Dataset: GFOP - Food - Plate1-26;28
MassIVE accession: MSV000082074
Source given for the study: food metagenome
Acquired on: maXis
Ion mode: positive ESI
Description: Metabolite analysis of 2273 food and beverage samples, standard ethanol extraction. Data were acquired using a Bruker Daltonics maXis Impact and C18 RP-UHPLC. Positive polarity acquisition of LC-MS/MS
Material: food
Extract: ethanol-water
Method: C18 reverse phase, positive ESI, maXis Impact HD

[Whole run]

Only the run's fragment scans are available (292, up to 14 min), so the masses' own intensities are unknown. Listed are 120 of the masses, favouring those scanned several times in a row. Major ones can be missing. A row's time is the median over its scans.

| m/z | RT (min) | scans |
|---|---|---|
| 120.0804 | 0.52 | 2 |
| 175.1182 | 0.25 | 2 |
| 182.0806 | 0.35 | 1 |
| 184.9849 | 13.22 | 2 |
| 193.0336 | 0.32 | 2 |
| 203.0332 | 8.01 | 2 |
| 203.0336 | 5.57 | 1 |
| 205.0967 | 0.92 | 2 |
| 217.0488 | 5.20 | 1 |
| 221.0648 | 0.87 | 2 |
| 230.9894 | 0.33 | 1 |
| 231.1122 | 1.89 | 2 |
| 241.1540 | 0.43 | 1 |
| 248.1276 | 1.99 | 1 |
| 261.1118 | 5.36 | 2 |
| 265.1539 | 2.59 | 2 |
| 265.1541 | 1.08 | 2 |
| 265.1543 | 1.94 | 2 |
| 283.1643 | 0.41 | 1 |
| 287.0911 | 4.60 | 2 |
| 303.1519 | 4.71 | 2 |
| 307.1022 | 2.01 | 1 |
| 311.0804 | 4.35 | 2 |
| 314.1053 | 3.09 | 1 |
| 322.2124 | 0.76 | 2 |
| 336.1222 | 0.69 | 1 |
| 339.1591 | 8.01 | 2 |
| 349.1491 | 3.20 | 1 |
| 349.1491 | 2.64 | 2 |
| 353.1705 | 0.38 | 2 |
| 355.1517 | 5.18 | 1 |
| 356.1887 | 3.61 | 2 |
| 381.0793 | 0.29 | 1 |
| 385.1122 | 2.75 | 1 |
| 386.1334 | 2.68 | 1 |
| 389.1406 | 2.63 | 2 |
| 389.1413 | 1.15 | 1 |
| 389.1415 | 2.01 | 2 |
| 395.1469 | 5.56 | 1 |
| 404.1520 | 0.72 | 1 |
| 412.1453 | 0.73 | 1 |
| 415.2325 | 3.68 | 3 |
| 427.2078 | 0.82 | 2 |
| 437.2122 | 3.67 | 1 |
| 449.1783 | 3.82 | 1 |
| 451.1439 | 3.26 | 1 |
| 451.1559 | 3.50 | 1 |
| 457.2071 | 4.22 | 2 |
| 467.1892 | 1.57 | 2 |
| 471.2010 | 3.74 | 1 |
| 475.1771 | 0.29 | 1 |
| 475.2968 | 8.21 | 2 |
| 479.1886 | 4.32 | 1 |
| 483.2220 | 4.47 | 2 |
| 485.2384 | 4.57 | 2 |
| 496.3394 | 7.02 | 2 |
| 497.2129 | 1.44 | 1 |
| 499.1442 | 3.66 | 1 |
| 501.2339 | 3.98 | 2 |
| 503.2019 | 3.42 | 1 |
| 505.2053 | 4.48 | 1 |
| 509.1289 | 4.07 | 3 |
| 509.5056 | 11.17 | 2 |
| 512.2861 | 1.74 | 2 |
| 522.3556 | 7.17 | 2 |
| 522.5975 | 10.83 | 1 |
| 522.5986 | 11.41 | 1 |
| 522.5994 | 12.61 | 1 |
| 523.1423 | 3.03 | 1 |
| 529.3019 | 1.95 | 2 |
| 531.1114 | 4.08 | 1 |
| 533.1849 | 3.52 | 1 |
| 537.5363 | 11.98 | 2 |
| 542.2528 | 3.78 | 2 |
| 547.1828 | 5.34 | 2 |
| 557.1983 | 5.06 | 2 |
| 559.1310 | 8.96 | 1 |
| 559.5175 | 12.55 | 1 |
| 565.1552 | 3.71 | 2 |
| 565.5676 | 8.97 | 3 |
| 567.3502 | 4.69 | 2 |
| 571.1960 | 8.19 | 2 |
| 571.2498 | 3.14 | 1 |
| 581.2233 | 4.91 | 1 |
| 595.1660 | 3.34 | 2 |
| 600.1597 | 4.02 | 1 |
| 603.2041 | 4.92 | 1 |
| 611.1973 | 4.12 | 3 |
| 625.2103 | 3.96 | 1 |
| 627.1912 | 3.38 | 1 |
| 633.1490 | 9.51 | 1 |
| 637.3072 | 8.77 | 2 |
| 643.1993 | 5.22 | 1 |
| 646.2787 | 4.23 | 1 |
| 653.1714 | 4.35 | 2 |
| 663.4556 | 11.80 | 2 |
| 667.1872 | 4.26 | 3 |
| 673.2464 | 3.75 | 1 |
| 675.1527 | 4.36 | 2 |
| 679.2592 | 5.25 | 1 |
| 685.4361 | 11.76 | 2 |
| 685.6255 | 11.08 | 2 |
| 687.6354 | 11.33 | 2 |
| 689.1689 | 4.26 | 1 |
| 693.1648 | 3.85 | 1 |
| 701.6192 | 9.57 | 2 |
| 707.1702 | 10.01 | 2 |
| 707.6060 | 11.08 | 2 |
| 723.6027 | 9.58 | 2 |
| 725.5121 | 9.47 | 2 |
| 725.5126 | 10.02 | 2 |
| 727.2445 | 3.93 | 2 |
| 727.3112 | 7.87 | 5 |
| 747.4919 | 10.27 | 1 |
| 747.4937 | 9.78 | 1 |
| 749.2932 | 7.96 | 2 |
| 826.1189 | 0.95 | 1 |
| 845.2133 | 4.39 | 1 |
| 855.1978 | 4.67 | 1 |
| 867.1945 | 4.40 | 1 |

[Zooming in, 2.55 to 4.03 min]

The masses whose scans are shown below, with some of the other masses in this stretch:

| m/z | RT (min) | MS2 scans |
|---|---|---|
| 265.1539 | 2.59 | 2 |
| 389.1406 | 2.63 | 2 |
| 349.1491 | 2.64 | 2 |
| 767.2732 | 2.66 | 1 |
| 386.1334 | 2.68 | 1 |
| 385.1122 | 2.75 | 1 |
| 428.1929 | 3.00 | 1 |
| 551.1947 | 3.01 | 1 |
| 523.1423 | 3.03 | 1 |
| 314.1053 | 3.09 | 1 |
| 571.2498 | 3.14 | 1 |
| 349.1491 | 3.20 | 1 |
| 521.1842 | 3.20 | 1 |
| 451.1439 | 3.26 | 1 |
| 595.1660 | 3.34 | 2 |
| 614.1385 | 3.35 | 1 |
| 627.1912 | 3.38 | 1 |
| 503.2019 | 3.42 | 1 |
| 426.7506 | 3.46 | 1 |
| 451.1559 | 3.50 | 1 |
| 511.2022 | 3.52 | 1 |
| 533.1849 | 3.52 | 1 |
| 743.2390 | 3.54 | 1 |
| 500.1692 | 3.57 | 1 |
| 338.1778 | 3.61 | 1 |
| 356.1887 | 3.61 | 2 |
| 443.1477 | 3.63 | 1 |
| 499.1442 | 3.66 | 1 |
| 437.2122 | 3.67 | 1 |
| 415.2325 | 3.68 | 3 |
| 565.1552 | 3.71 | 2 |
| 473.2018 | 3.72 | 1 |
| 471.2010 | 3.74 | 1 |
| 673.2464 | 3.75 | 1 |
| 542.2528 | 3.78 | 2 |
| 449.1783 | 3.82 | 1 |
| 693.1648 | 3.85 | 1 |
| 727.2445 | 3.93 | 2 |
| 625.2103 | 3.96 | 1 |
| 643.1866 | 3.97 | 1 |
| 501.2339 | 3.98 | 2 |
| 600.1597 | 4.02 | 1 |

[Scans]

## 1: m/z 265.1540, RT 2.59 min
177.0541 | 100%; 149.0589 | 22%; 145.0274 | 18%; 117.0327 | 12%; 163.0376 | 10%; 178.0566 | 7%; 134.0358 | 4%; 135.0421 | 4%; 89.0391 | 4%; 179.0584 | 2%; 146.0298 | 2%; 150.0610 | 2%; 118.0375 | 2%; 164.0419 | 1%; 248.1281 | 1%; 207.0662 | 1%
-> Neutral formula C14H20N2O3 ([M+H]+); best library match Feruloylputrescine, SMILES COc1cc(C=CC(=O)NCCCCN)ccc1O.
Assigned peaks:
117.0327 = C8H5O+
145.0274 = C9H5O2+
149.0589 = C9H9O2+ (*C=Cc1ccc(O)c(OC)c1)
177.0541 = C10H9O3+ feruloyl acylium
248.1281 = C14H18NO3+

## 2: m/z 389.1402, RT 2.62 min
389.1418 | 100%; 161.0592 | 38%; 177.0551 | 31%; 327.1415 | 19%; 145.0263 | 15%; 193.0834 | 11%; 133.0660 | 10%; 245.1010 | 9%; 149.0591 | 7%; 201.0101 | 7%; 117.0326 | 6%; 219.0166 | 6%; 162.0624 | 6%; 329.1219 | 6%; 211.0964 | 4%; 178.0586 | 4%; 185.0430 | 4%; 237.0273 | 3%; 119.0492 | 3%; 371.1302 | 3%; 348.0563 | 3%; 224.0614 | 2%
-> C15H26NaO10+; most likely C15H26O10 as [M+Na]+. No structure assigned. (p = 0.93).
Assigned peaks:
117.0326 = C8H5O+
119.0492 = C8H7O+
149.0591 = C9H9O2+
161.0592 = C10H9O2+
177.0551 = C10H9O3+
185.0430 = C8H9O5+
193.0834 = C9H14NaO3+
211.0964 = C11H15O4+
245.1010 = C11H17O6+
327.1415 = C14H24NaO7+
329.1219 = C15H21O8+
371.1302 = C15H24NaO9+
389.1418 = C15H26NaO10+ (precursor)
Ranked candidates for C15H26O10 [M+Na]+:
CC(C)OC1OC(COC(=O)CC(C)(O)CC(=O)O)C(O)C(O)C1O (20%)
CC(C)OC1OC(CO)C(OC(=O)CC(C)(O)CC(=O)O)C(O)C1O (5%)
other (75%)

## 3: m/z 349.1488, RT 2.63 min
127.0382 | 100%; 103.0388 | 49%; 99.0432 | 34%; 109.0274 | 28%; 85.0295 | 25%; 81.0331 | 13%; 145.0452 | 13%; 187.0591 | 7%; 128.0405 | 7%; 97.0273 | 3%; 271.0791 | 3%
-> Ion formula C15H25O9+; adduct and structure open. (p = 1.00).
Assigned peaks:
81.0331 = C5H5O+
99.0432 = C5H7O2+
103.0388 = C4H7O3+
109.0274 = C6H5O2+
127.0382 = C6H7O3+
187.0591 = C8H11O5+

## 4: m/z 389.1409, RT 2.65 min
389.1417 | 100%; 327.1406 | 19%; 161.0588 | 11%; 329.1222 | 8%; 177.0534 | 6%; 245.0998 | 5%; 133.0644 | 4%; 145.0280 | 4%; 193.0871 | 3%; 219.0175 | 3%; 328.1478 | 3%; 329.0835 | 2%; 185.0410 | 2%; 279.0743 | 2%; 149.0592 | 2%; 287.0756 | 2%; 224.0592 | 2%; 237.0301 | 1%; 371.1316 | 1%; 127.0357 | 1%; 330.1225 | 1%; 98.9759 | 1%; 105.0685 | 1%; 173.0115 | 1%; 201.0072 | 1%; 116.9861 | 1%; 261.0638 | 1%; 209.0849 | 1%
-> C15H26NaO10+; most likely C15H26O10 as [M+Na]+. No structure assigned. (p = 0.96).
Assigned peaks:
127.0357 = C4H8NaO3+
133.0644 = C9H9O+
145.0280 = C9H5O2+
149.0592 = C9H9O2+
161.0588 = C10H9O2+
177.0534 = C10H9O3+
185.0410 = C6H10NaO5+
287.0756 = C12H15O8+
327.1406 = C14H24NaO7+
329.0835 = C12H18NaO9+
329.1222 = C15H21O8+
371.1316 = C15H24NaO9+
389.1417 = C15H26NaO10+ (precursor)
Ranked candidates for C15H26O10 [M+Na]+:
CC(C)OC1OC(COC(=O)CC(C)(O)CC(=O)O)C(O)C(O)C1O (38%)
CC(C)OC1OC(CO)C(OC(=O)CC(C)(O)CC(=O)O)C(O)C1O (10%)
other (52%)

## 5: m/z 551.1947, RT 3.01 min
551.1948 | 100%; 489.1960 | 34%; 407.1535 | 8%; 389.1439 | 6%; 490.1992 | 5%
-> Ion formula probably C21H36NaO15+. This scan alone may not settle the call.

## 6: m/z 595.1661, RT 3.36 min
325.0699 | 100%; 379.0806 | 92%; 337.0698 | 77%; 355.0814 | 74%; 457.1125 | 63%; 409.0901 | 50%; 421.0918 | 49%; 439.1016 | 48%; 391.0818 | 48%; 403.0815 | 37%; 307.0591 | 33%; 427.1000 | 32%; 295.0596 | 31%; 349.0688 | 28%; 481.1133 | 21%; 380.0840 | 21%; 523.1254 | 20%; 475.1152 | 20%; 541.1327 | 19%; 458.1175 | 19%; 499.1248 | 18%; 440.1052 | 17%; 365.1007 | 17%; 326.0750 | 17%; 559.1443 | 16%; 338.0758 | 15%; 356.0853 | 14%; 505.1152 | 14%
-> Putatively Vicenin 2 (C27H30O15, [M+H]+): O=c1cc(-c2ccc(O)cc2)oc2c(C3OC(CO)C(O)C(O)C3O)c(O)c(C3OC(CO)C(O)C(O)C3O)c(O)c12 Could also be 5,7-dihydroxy-3-(4-hydroxyphenyl)-6,8-bis[3,4,5-trihydroxy-6-(hydroxymethyl)oxan-2-yl]chromen-4-one (O=c1c(-c2ccc(O)cc2)coc2c(C3OC(CO)C(O)C(O)C3O)c(O)c(C3OC(CO)C(O)C(O)C3O)c(O)c12). Class: Phenylpropanoids and polyketides / Flavonoids.
Assigned peaks:
295.0596 = C17H11O5+
307.0591 = C18H11O5+
325.0699 = C18H13O6+
337.0698 = C19H13O6+
355.0814 = C19H15O7+
365.1007 = C21H17O6+
427.1000 = C22H19O9+
457.1125 = C23H21O10+
481.1133 = C25H21O10+
499.1248 = C25H23O11+
505.1152 = C20H25O15+
541.1327 = C27H25O12+
559.1443 = C27H27O13+

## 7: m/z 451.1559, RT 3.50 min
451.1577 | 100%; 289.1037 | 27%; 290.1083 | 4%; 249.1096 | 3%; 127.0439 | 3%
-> Ion formula probably C20H28NaO10+. (p = 0.90).
Assigned peaks:
249.1096 = C12H18NaO4+
289.1037 = C14H18NaO5+
451.1577 = C20H28NaO10+ (precursor)

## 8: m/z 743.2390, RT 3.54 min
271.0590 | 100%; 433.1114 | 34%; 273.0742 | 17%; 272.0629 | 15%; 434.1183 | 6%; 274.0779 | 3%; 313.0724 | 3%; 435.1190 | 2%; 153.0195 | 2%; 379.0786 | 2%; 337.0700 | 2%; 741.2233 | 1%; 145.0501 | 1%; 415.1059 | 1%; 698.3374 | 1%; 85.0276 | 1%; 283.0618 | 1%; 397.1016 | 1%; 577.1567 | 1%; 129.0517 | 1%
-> C33H43O19+; most likely C33H42O19 as [M+H]+. No structure assigned. This scan alone may not settle the call. (p = 0.79).
Assigned peaks:
271.0590 = C15H11O5+
273.0742 = C15H13O5+
433.1114 = C21H21O10+
Ranked candidates for C33H42O19 [M+H]+:
CC1OC(OCC2OC(Oc3cc(O)c4c(c3)OC(c3ccc(OC5OC(CO)C(O)C(O)C5O)cc3)CC4=O)C(O)C(O)C2O)C(O)C(O)C1O (6%)
CC1OC(OC2C(Oc3cc(O)c4c(c3)OC(c3ccc(O)cc3)CC4=O)OC(COC3OC(CO)C(O)C(O)C3O)C(O)C2O)C(O)C(O)C1O (in silico) (6%)
CC1OC(OC2C(Oc3cc(O)c4c(c3)OC(c3ccc(O)cc3)CC4=O)OC(CO)C(O)C2O)C(O)C(O)C1OC1OC(CO)C(O)C(O)C1O (4%)
CC1OC(OC2C(Oc3cc(O)c4c(c3)OC(c3ccc(OC5OC(CO)C(O)C(O)C5O)cc3)CC4=O)OC(CO)C(O)C2O)C(O)C(O)C1O (3%)
other (81%)

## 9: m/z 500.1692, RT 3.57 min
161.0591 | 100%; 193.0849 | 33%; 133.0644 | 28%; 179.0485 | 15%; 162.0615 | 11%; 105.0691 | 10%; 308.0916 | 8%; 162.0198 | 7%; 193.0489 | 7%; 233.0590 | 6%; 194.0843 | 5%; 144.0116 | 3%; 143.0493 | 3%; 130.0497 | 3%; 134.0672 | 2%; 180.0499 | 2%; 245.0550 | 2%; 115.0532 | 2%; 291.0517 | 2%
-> Tentatively S-sinapylglutathione, COc1cc(C=CCSCC(NC(=O)CCC(N)C(=O)O)C(=O)NCC(=O)O)cc(OC)c1O or a related isomer (C21H29N3O9S, [M+H]+). (p = 0.50). Class: Carboxylic acids and derivatives.
Assigned peaks:
105.0691 = C8H9+
133.0644 = C9H9O+
161.0591 = C10H9O2+
193.0489 = C10H9O4+
193.0849 = C11H13O3+
194.0843 = C7H16NO3S+
Ranked candidates for C21H29N3O9S [M+H]+:
S-sinapylglutathione, COc1cc(C=CCSCC(NC(=O)CCC(N)C(=O)O)C(=O)NCC(=O)O)cc(OC)c1O (43%)
sinapyl-glutathione, COc1cc(C=CCNC(CCC(=O)NC(CS)C(=O)NCC(=O)O)C(=O)O)cc(OC)c1O (6%)
other (51%)

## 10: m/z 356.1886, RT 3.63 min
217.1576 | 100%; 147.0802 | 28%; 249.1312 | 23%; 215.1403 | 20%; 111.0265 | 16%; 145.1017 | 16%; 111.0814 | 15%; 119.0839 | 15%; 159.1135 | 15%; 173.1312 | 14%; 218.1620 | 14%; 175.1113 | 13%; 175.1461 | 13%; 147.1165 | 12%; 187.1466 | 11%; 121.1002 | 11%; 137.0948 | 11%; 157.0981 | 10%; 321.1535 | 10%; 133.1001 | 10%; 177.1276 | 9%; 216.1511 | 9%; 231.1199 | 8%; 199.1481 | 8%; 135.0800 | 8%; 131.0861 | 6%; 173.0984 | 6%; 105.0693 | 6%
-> Ion formula C18H30NO4S+; adduct and structure open. (p = 0.93).
Assigned peaks:
105.0693 = C8H9+
111.0265 = C6H7S+
121.1002 = C9H13+
131.0861 = C10H11+
133.1001 = C10H13+
135.0800 = C9H11O+
137.0948 = C9H13O+
145.1017 = C11H13+
147.0802 = C10H11O+
147.1165 = C11H15+
173.0984 = C9H17OS+
173.1312 = C13H17+
175.1113 = C12H15O+
177.1276 = C12H17O+
187.1466 = C14H19+
199.1481 = C15H19+
217.1576 = C15H21O+
231.1199 = C15H19S+
249.1312 = C15H21OS+

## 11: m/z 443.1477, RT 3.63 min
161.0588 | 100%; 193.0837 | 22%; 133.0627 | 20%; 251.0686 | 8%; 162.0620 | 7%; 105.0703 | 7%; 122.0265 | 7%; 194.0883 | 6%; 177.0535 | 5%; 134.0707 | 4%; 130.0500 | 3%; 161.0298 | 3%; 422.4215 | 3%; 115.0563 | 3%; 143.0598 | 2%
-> C19H27N2O8S+; most likely C19H26N2O8S as [M+H]+. No structure assigned. (p = 0.88). Class: Carboxylic acids and derivatives.
Assigned peaks:
105.0703 = C8H9+
122.0265 = C3H8NO2S+
161.0588 = C10H9O2+
177.0535 = C10H9O3+
Ranked candidates for C19H26N2O8S [M+H]+:
N-gamma-glutamyl-S-sinapyl-cysteine, COc1cc(C=CCSCC(NC(=O)CCC(N)C(=O)O)C(=O)O)cc(OC)c1O (27%)
other (73%)

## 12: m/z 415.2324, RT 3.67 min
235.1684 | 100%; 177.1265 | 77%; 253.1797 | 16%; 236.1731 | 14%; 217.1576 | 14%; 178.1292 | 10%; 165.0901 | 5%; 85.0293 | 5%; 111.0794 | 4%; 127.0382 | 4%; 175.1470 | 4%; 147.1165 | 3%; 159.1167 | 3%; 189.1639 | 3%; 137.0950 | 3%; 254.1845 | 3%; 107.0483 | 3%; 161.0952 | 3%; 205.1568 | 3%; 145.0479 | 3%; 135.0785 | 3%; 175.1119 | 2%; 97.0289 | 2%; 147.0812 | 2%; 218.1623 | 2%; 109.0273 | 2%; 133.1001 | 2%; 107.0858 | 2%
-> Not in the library, but it fragments like 3,5,5-Trimethyl-4-[3-(beta-D-glucopyranosyloxy)butyl]-2-cyclohexene-1-one (CC1=CC(=O)CC(C)(C)C1CCC(C)OC1OC(CO)C(O)C(O)C1O) offset by +42.0106 = +C2H2O. Likely C21H34O8, observed as [M+H]+. The scaffold is a hypothesis.
Assigned peaks:
107.0858 = C8H11+
111.0794 = C7H11O+
127.0382 = C6H7O3+
133.1001 = C10H13+
137.0950 = C9H13O+
161.0952 = C11H13O+
165.0901 = C10H13O2+
175.1119 = C12H15O+
175.1470 = C13H19+
177.1265 = C12H17O+
217.1576 = C15H21O+
235.1684 = C15H23O2+
253.1797 = C15H25O3+

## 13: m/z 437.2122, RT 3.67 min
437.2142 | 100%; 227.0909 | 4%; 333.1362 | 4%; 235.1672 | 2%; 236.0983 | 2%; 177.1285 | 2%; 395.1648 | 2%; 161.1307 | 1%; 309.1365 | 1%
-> Appears at about the same time as scan 12, and together they fit one molecule, C21H34O8, as [M+H]+ there and [M+Na]+ here. So this ion is probably C21H34NaO8+.

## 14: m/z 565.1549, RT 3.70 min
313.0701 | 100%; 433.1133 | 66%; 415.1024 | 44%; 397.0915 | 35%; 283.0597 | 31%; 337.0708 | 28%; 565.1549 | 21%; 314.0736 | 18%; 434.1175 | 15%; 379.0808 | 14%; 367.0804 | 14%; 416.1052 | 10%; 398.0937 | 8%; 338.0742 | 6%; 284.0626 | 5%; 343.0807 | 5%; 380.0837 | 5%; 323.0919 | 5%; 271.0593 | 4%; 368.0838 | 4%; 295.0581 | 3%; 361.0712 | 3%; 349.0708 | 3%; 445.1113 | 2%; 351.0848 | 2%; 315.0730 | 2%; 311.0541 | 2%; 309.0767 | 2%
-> C26H29O14+; most likely C26H28O14 as [M+H]+. No structure assigned. (p = 1.00). Class: Flavonoids.
Assigned peaks:
271.0593 = C15H11O5+
283.0597 = C16H11O5+
313.0701 = C17H13O6+
323.0919 = C19H15O5+
337.0708 = C19H13O6+
343.0807 = C18H15O7+
367.0804 = C20H15O7+
397.0915 = C21H17O8+
415.1024 = C21H19O9+
433.1133 = C21H21O10+
565.1549 = C26H29O14+ (precursor)
Ranked candidates for C26H28O14 [M+H]+:
Isovitexin 2''-O-arabinoside, O=c1cc(-c2ccc(O)cc2)oc2cc(O)c(C3OC(CO)C(O)C(O)C3OC3OCC(O)C(O)C3O)c(O)c12 (10%)
O=c1cc(-c2ccc(O)cc2)oc2c(C3OC(CO)C(O)C(O)C3OC3OCC(O)C(O)C3O)c(O)cc(O)c12 (6%)
O=c1cc(-c2ccc(O)cc2)oc2c(C3OC(CO)C(O)C(O)C3OC3OC(CO)C(O)C3O)c(O)cc(O)c12 (4%)
other (80%)

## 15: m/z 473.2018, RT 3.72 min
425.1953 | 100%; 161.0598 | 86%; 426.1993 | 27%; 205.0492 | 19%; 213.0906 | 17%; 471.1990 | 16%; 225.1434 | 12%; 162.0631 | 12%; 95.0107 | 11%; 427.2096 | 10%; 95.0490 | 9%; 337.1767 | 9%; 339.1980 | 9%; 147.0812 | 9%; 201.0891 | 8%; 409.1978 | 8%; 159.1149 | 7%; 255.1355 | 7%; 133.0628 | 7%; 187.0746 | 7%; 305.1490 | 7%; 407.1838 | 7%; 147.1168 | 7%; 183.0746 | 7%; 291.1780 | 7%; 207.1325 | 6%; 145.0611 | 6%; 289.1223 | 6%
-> Ion formula C22H33O11+; adduct and structure open. This scan alone may not settle the call. Some main peaks are unassigned, so the spectrum may be mixed.

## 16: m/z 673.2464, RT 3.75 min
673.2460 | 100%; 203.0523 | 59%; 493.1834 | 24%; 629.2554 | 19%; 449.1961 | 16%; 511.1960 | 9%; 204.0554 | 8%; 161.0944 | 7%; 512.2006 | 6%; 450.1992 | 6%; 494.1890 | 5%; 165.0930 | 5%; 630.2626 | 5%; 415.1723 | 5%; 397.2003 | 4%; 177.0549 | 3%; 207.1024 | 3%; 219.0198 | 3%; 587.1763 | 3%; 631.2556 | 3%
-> Tentatively CC1(C)OC2CC(=O)OCC23C1CC(=O)C1(C)C3CCC(C)(C(OC2OC(CO)C(O)C(O)C2O)c2ccoc2)C12OC2C(=O)O or a related isomer (C32H42O14, [M+Na]+). (p = 0.55). Class: Prenol lipids.
Assigned peaks:
177.0549 = C10H9O3+
203.0523 = C6H12NaO6+
397.2003 = C24H29O5+
493.1834 = C26H30NaO8+
629.2554 = C31H42NaO12+
673.2460 = C32H42NaO14+ (precursor)

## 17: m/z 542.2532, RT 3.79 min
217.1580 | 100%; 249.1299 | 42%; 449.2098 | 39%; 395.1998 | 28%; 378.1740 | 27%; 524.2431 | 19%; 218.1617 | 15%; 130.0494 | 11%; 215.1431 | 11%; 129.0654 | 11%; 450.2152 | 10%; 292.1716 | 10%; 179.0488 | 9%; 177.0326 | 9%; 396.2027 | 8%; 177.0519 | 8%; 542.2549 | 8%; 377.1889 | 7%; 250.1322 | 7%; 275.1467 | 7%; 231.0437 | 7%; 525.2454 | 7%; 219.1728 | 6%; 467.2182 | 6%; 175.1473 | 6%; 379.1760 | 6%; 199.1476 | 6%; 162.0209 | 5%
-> C25H40N3O8S+; most likely C25H39N3O8S as [M+H]+. No structure assigned. (p = 0.92). Class: Carboxylic acids and derivatives.
Assigned peaks:
129.0654 = C5H9N2O2+
130.0494 = C5H8NO3+
162.0209 = C5H8NO3S+
175.1473 = C13H19+
199.1476 = C15H19+
215.1431 = C15H19O+
217.1580 = C15H21O+
219.1728 = C15H23O+
249.1299 = C15H21OS+
292.1716 = C17H26NOS+
378.1740 = C20H28NO4S+
395.1998 = C20H31N2O4S+
449.2098 = C23H33N2O5S+
467.2182 = C23H35N2O6S+
524.2431 = C25H38N3O7S+
542.2549 = C25H40N3O8S+ (precursor)

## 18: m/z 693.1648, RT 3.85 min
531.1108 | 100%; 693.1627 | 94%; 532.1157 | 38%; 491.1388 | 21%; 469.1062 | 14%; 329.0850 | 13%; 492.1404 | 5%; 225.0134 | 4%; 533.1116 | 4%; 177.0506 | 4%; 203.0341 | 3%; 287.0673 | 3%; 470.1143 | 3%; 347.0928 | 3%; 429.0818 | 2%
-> C29H34NaO18+; most likely C29H34O18 as [M+Na]+. No structure assigned. This scan alone may not settle the call. (p = 0.86).
Assigned peaks:
491.1388 = C20H27O14+
693.1627 = C29H34NaO18+ (precursor)
Ranked candidates for C29H34O18 [M+Na]+:
COc1cc(-c2oc3cc(O)c(OC)c(O)c3c(=O)c2OC2OC(COC3OC(CO)C(O)C(O)C3O)C(O)C(O)C2O)ccc1O (9%)
COc1cc(-c2oc3cc(O)cc(O)c3c(=O)c2OC2OC(COC3OC(CO)C(O)C(O)C3O)C(O)C(O)C2O)cc(OC)c1O (6%)
other (85%)

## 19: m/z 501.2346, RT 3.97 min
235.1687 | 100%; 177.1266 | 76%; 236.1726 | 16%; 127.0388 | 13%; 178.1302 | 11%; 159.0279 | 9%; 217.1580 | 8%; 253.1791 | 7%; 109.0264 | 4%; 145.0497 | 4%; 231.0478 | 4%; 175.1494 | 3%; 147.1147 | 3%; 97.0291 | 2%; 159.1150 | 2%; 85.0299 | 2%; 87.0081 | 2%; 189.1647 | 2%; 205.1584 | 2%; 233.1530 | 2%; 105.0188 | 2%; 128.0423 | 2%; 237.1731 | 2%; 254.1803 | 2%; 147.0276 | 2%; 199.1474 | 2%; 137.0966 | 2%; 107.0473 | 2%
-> Ion formula C24H37O11+; adduct and structure open. (p = 0.97).
Assigned peaks:
127.0388 = C6H7O3+
145.0497 = C6H9O4+
159.0279 = C6H7O5+
177.1266 = C12H17O+
217.1580 = C15H21O+
235.1687 = C15H23O2+
253.1791 = C15H25O3+

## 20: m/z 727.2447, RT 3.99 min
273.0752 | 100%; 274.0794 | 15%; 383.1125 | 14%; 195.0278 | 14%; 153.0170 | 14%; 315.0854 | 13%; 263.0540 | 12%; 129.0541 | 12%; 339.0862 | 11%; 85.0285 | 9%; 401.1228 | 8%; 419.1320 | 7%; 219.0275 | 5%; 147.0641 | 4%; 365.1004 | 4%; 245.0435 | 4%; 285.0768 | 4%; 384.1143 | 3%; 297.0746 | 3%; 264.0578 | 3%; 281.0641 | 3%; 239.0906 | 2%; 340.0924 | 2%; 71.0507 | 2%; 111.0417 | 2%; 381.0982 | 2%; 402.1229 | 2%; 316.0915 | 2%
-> C33H43O18+; most likely C33H42O18 as [M+H]+. No structure assigned. (p = 0.99). Class: Flavonoids.
Assigned peaks:
85.0285 = C4H5O2+
129.0541 = C6H9O3+
147.0641 = C6H11O4+
153.0170 = C7H5O4+
195.0278 = C9H7O5+
219.0275 = C11H7O5+
245.0435 = C13H9O5+
263.0540 = C13H11O6+
273.0752 = C15H13O5+
315.0854 = C17H15O6+
339.0862 = C19H15O6+
365.1004 = C21H17O6+
383.1125 = C21H19O7+
401.1228 = C21H21O8+
419.1320 = C21H23O9+
Ranked candidates for C33H42O18 [M+H]+:
Naringin 6''-rhamnoside, CC1OC(OCC2OC(Oc3cc(O)c4c(c3)OC(c3ccc(O)cc3)CC4=O)C(OC3OC(C)C(O)C(O)C3O)C(O)C2O)C(O)C(O)C1O (16%)
CC1OC(OC2C(OC3C(Oc4cc(O)c5c(c4)OC(c4ccc(O)cc4)CC5=O)OC(CO)C(O)C3O)OC(C)C(O)C2O)C(O)C(O)C1O (in silico) (4%)
other (80%)

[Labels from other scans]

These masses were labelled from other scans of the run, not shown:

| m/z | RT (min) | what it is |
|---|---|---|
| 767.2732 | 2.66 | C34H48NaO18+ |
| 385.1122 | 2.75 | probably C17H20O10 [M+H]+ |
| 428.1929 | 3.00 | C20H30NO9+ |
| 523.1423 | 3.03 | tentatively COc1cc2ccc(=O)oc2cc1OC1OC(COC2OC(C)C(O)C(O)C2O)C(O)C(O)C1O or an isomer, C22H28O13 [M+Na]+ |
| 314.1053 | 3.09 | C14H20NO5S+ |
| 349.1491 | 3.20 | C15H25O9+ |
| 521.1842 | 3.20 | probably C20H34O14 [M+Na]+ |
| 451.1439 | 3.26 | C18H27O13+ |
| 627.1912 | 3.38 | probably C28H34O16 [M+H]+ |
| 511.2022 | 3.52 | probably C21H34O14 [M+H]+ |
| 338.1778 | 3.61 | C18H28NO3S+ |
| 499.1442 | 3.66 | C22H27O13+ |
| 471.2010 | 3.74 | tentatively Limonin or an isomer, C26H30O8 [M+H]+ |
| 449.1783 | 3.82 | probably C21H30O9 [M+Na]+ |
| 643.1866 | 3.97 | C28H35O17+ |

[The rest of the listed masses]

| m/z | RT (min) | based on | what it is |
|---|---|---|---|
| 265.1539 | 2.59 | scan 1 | putatively Feruloylputrescine, C14H20N2O3 [M+H]+ |
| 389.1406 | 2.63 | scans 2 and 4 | probably C15H26O10 [M+Na]+ |
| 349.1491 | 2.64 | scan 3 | C15H25O9+ |
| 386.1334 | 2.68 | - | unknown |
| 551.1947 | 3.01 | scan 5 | tentatively C21H36NaO15+ |
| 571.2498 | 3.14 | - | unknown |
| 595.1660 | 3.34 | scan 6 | putatively Vicenin 2 or an isomer, C27H30O15 [M+H]+ |
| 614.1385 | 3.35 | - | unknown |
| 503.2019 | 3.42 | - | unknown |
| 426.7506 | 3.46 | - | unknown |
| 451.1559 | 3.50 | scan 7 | tentatively C20H28NaO10+ |
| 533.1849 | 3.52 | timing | probably [M+Na]+ of the molecule that gives 511.2022 (C21H34O14) |
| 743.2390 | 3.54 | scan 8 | probably C33H42O19 [M+H]+ |
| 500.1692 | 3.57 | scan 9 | tentatively S-sinapylglutathione or an isomer, C21H29N3O9S [M+H]+ |
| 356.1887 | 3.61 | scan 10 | C18H30NO4S+ |
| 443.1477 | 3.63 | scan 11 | probably C19H26N2O8S [M+H]+ |
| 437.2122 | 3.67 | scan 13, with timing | probably [M+Na]+ of the molecule that gives 415.2325 (C21H34O8) |
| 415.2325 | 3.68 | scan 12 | probably C21H34O8 [M+H]+ |
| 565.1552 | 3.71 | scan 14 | probably C26H28O14 [M+H]+ |
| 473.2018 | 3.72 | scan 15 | probably C22H33O11+ (the spectrum may be mixed) |
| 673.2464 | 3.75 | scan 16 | tentatively CC1(C)OC2CC(=O)OCC23C1CC(=O)C1(C)C3CCC(C)(C(OC2OC(CO)C(O)C(O)C2O)c2ccoc2)C12OC2C(=O)O or an isomer, C32H42O14 [M+Na]+ |
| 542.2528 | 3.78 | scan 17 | probably C25H39N3O8S [M+H]+ |
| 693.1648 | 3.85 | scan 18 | probably C29H34O18 [M+Na]+ |
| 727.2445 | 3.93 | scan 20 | probably C33H42O18 [M+H]+ |
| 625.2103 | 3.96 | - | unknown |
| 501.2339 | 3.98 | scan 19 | C24H37O11+ |
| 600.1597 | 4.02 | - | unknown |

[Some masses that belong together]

- At 3.52 min, 2 masses probably come from one molecule, C21H34O14: 511.2022 [M+H]+ and 533.1849 [M+Na]+.
- At 3.68 min, 2 masses probably come from one molecule, C21H34O8: 415.2325 [M+H]+ and 437.2122 [M+Na]+.